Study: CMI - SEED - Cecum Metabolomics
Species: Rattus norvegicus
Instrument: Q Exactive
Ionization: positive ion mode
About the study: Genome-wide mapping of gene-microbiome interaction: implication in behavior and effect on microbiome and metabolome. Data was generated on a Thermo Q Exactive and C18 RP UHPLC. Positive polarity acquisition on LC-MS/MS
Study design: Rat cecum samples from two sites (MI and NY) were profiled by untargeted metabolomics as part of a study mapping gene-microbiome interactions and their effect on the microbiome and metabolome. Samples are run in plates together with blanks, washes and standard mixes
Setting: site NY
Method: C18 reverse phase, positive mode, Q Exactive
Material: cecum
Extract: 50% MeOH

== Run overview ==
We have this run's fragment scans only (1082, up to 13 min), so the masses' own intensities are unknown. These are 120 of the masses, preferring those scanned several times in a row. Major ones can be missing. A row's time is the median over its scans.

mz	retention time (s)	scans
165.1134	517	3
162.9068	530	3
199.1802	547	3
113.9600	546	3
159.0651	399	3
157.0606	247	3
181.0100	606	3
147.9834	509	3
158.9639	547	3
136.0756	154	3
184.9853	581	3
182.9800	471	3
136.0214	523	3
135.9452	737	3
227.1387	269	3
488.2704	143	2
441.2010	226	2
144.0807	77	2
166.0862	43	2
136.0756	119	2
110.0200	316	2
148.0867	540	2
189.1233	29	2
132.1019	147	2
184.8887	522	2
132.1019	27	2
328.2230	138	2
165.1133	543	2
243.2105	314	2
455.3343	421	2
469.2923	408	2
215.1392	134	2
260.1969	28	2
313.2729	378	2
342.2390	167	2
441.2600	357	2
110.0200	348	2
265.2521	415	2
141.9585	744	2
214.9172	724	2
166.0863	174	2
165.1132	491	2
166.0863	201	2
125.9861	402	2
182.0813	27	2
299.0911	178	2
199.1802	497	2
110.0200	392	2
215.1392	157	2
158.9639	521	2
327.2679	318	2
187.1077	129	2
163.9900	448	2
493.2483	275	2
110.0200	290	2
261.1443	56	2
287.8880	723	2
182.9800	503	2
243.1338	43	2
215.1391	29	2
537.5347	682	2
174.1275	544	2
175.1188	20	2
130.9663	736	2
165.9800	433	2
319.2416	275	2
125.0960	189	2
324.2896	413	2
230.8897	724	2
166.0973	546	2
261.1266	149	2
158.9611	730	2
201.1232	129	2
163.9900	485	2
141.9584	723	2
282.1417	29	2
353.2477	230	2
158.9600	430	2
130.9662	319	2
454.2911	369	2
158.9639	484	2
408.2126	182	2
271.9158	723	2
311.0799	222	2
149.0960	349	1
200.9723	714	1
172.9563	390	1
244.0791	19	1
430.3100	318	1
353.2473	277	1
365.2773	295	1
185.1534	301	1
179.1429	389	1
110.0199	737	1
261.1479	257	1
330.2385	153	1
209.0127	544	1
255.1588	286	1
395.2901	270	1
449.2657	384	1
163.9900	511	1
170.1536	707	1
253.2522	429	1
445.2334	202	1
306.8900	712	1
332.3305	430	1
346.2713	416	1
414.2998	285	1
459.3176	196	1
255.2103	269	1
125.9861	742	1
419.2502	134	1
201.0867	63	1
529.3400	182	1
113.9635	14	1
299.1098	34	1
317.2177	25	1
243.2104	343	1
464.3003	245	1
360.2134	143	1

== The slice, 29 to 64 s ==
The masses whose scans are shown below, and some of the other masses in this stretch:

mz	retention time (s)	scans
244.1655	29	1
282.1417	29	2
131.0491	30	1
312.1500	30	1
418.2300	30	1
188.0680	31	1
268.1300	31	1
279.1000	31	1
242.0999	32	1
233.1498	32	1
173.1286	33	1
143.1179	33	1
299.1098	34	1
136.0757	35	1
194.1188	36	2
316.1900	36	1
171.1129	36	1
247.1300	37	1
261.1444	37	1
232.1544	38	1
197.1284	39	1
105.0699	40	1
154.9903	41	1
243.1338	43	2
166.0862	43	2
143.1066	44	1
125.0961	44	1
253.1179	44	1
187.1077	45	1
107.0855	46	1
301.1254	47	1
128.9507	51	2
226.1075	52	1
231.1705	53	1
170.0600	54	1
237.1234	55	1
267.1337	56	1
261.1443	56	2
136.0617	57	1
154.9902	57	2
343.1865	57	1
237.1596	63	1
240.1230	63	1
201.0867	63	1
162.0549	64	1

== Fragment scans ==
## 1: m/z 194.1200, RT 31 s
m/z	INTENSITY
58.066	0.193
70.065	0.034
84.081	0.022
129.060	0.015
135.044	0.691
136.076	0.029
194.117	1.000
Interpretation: Likely formula C11H15NO2 ([M+H]+, ion C11H16NO2+). Confidence 0.86.
Candidates for C11H15NO2 [M+H]+, with the chance of each: Butyl 4-aminobenzoate, CCCCOC(=O)c1ccc(N)cc1: 0.35 | pentyl pyridine-4-carboxylate, CCCCCOC(=O)c1ccncc1: 0.04 | not listed: 0.61

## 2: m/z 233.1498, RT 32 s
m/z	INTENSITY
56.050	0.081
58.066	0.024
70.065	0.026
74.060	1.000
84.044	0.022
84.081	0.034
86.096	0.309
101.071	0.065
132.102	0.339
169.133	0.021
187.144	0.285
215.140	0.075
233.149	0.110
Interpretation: Fragment formulas: 187.144 C9H19N2O2+, 132.102 C6H14NO2+, 86.096 C5H12N+, 74.060 C3H8NO+. Likely formula C10H20N2O4 ([M+H]+, ion C10H21N2O4+). Confidence 0.99.

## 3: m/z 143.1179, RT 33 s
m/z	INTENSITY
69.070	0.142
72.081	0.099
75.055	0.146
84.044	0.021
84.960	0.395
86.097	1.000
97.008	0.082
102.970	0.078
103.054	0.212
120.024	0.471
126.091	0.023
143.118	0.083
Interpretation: Likely formula C7H14N2O ([M+H]+, ion C7H15N2O+). Confidence 0.85.

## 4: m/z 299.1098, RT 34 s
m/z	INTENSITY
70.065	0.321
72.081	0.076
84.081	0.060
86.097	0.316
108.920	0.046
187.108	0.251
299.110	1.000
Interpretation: Low-mass fragments fit 86.097 C5H12N+, 84.081 C5H10N+, 72.081 C4H10N+, 70.065 C4H8N+. Often a marker: 86.097 (leucine or isoleucine immonium), 84.081 (lysine or pipecolate immonium), 70.065 (proline immonium); isomers are possible.

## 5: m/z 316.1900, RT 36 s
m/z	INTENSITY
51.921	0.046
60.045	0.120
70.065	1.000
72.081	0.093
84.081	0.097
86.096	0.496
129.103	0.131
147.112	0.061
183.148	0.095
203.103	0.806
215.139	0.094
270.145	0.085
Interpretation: Low-mass fragments fit 129.103 C6H13N2O+, 86.096 C5H12N+, 84.081 C5H10N+, 70.065 C4H8N+, 60.045 C2H6NO+. Often a marker: 86.096 (leucine or isoleucine immonium), 70.065 (proline immonium); isomers are possible.

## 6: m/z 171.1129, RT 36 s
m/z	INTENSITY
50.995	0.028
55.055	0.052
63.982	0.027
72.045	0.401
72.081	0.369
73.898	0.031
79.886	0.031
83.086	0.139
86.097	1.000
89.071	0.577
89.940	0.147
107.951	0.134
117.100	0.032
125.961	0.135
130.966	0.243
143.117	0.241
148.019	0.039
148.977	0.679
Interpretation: Assigned ions: 89.071 C3H9N2O+, 86.097 C5H12N+, 72.045 C3H6NO+. Likely formula C8H14N2O2 ([M+H]+, ion C8H15N2O2+). Confidence 0.72.
Candidates for C8H14N2O2 [M+H]+, with the chance of each: 2-methyl-5-propan-2-yl-2,5-dihydropyrazine-3,6-diol, CC1N=C(O)C(C(C)C)N=C1O: 0.06 | 3-(2-methylpropyl)piperazine-2,5-dione, CC(C)CC1NC(=O)CNC1=O: 0.04 | not listed: 0.90

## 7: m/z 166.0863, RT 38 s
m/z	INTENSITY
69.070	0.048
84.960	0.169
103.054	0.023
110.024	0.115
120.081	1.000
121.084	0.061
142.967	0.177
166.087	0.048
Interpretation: [M+H]+ of C9H11NO2, probably Phenylalanine, NC(Cc1ccccc1)C(=O)O. Confidence 0.88.
Candidates for C9H11NO2 [M+H]+, with the chance of each: Phenylalanine, NC(Cc1ccccc1)C(=O)O: 0.88 | not listed: 0.12

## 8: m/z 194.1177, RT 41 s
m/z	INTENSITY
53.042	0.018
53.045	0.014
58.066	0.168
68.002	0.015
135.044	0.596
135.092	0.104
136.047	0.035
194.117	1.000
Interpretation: Tentatively (4-carboxyphenyl)methyl-trimethylazanium, C[N+](C)(C)Cc1ccc(C(=O)O)cc1 (C11H16NO2, [M]+). Confidence 0.56.
Candidates for C11H16NO2 [M]+, with the chance of each: (4-carboxyphenyl)methyl-trimethylazanium, C[N+](C)(C)Cc1ccc(C(=O)O)cc1: 0.56 | (3-carboxyphenyl)methyl-trimethylazanium, C[N+](C)(C)Cc1cccc(C(=O)O)c1: 0.06 | not listed: 0.38

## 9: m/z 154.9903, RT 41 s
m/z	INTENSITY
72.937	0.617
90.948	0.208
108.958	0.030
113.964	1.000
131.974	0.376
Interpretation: Likely inorganic or metal-containing ion. Confidence 0.80.

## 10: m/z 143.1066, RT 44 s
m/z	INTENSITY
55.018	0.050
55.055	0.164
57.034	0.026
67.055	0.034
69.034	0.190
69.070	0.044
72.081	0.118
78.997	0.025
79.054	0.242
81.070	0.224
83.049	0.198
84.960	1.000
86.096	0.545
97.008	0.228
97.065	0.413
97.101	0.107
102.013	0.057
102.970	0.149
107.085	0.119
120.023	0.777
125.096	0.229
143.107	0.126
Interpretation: Neutral losses: H2O to 125.096, 2 H2O to 107.085, CH2O2 to 97.101, C2H6O to 97.065. Low-mass fragments fit 125.096 C8H13O+, 97.065 C6H9O+, 86.096 C5H12N+, 83.049 C5H7O+, 81.070 C6H9+. Often a marker: 86.096 (leucine or isoleucine immonium); isomers are possible.

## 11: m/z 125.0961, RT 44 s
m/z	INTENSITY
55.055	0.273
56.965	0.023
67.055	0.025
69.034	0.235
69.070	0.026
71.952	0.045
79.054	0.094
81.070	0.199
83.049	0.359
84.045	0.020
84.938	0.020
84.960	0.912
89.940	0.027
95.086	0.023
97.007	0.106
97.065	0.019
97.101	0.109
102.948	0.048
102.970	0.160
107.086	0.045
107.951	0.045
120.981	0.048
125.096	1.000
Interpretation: Likely formula C8H12O ([M+H]+, ion C8H13O+). Confidence 0.74.

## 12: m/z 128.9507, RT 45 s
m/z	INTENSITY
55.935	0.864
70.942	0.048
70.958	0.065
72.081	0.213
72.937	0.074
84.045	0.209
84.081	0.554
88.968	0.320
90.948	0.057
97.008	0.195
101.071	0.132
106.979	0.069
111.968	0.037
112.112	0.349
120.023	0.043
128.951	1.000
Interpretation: Likely inorganic or metal-containing ion. Confidence 0.80.

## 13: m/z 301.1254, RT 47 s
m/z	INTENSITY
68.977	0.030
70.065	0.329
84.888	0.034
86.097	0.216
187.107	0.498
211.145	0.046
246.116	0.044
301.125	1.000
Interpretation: Low-mass fragments fit 86.097 C5H12N+, 70.065 C4H8N+. Often a marker: 86.097 (leucine or isoleucine immonium), 70.065 (proline immonium); isomers are possible.

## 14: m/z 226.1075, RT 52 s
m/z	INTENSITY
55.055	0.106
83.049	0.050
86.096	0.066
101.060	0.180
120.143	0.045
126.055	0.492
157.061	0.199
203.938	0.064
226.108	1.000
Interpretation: Assigned ions: 126.055 C6H8NO2+, 101.060 C5H9O2+. Ion formula probably C11H16NO4+. Confidence 0.63.
Candidates for C11H15NO4 [M+H]+, with the chance of each: 5-(3-hydroxy-2-methyl-4-oxo-1-pyridinyl)pentanoic acid, Cc1c(O)c(=O)ccn1CCCCC(=O)O: 0.35 | not listed: 0.65

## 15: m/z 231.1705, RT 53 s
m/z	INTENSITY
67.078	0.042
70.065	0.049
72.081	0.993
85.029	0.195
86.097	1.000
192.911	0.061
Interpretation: Assigned product ions: 86.097 C5H12N+, 85.029 C4H5O2+, 72.081 C4H10N+, 70.065 C4H8N+. Likely formula C11H22N2O3 ([M+H]+, ion C11H23N2O3+). Confidence 0.98.
Candidates for C11H22N2O3 [M+H]+, with the chance of each: Valylleucine, CC(C)CC(NC(=O)C(N)C(C)C)C(=O)O: 0.18 | ValylIsoleucine, CCC(C)C(NC(=O)C(N)C(C)C)C(=O)O: 0.08 | not listed: 0.74

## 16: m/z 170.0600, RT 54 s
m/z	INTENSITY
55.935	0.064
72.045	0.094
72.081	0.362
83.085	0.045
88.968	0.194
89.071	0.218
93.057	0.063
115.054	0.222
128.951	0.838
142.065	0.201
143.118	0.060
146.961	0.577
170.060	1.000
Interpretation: The ion is C11H8NO+. A better scan would help confirm this. Some main peaks are unassigned, so the spectrum may be mixed.

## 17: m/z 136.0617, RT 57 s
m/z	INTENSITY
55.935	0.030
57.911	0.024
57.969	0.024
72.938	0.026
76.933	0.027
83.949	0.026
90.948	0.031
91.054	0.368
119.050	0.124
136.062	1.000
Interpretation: The ion is C5H6N5+.

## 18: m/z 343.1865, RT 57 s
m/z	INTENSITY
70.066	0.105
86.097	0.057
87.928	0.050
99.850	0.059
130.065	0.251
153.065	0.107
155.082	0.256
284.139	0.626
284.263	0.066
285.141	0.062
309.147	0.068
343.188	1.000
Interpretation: Tentatively NC(N)=NCCCC1NC(=O)C(Cc2c[nH]c3ccccc23)NC1=O or a related isomer (C17H22N6O2, [M+H]+). Confidence 0.53.

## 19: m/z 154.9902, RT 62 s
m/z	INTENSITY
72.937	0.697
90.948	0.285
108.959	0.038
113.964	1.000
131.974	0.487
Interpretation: Likely inorganic or metal-containing ion. Confidence 0.80.

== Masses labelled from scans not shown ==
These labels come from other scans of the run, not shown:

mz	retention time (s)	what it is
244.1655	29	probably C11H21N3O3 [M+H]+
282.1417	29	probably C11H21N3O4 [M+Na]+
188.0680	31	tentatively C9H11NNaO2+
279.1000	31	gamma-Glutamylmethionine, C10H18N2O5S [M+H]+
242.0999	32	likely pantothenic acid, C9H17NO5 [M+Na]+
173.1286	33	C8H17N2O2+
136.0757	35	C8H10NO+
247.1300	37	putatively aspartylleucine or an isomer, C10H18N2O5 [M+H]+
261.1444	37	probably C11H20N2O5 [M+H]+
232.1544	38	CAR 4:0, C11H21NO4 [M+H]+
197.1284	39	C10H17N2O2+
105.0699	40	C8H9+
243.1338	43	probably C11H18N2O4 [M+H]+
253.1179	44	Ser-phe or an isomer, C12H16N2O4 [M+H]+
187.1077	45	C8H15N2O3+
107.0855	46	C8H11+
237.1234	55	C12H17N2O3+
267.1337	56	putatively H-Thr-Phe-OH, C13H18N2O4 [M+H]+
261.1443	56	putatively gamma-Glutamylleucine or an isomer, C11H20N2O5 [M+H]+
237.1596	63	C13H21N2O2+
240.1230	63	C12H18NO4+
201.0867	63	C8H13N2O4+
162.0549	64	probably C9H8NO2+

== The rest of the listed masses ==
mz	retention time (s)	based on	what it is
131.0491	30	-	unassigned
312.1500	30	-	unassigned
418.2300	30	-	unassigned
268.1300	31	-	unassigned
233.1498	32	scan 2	probably C10H20N2O4 [M+H]+
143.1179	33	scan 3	probably C7H14N2O [M+H]+
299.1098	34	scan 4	unassigned
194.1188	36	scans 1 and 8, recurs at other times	tentatively (4-carboxyphenyl)methyl-trimethylazanium, C11H16NO2 [M]+, usually a lab contaminant (perhaps background, or a peak's tail)
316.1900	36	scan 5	unassigned
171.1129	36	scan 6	probably C8H14N2O2 [M+H]+
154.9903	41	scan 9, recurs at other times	probably an inorganic or metal-containing ion (perhaps background, or a peak's tail)
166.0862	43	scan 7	likely Phenylalanine, C9H11NO2 [M+H]+
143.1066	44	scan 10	unassigned
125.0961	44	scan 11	probably C8H12O [M+H]+
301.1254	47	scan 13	unassigned
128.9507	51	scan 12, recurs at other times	probably an inorganic or metal-containing ion (perhaps background, or a peak's tail)
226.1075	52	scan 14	tentatively C11H16NO4+
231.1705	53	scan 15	probably C11H22N2O3 [M+H]+
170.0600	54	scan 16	probably C11H8NO+ (the spectrum may be mixed)
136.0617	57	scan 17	probably C5H6N5+
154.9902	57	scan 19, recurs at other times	probably an inorganic or metal-containing ion (perhaps background, or a peak's tail)
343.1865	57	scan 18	tentatively NC(N)=NCCCC1NC(=O)C(Cc2c[nH]c3ccccc23)NC1=O or an isomer, C17H22N6O2 [M+H]+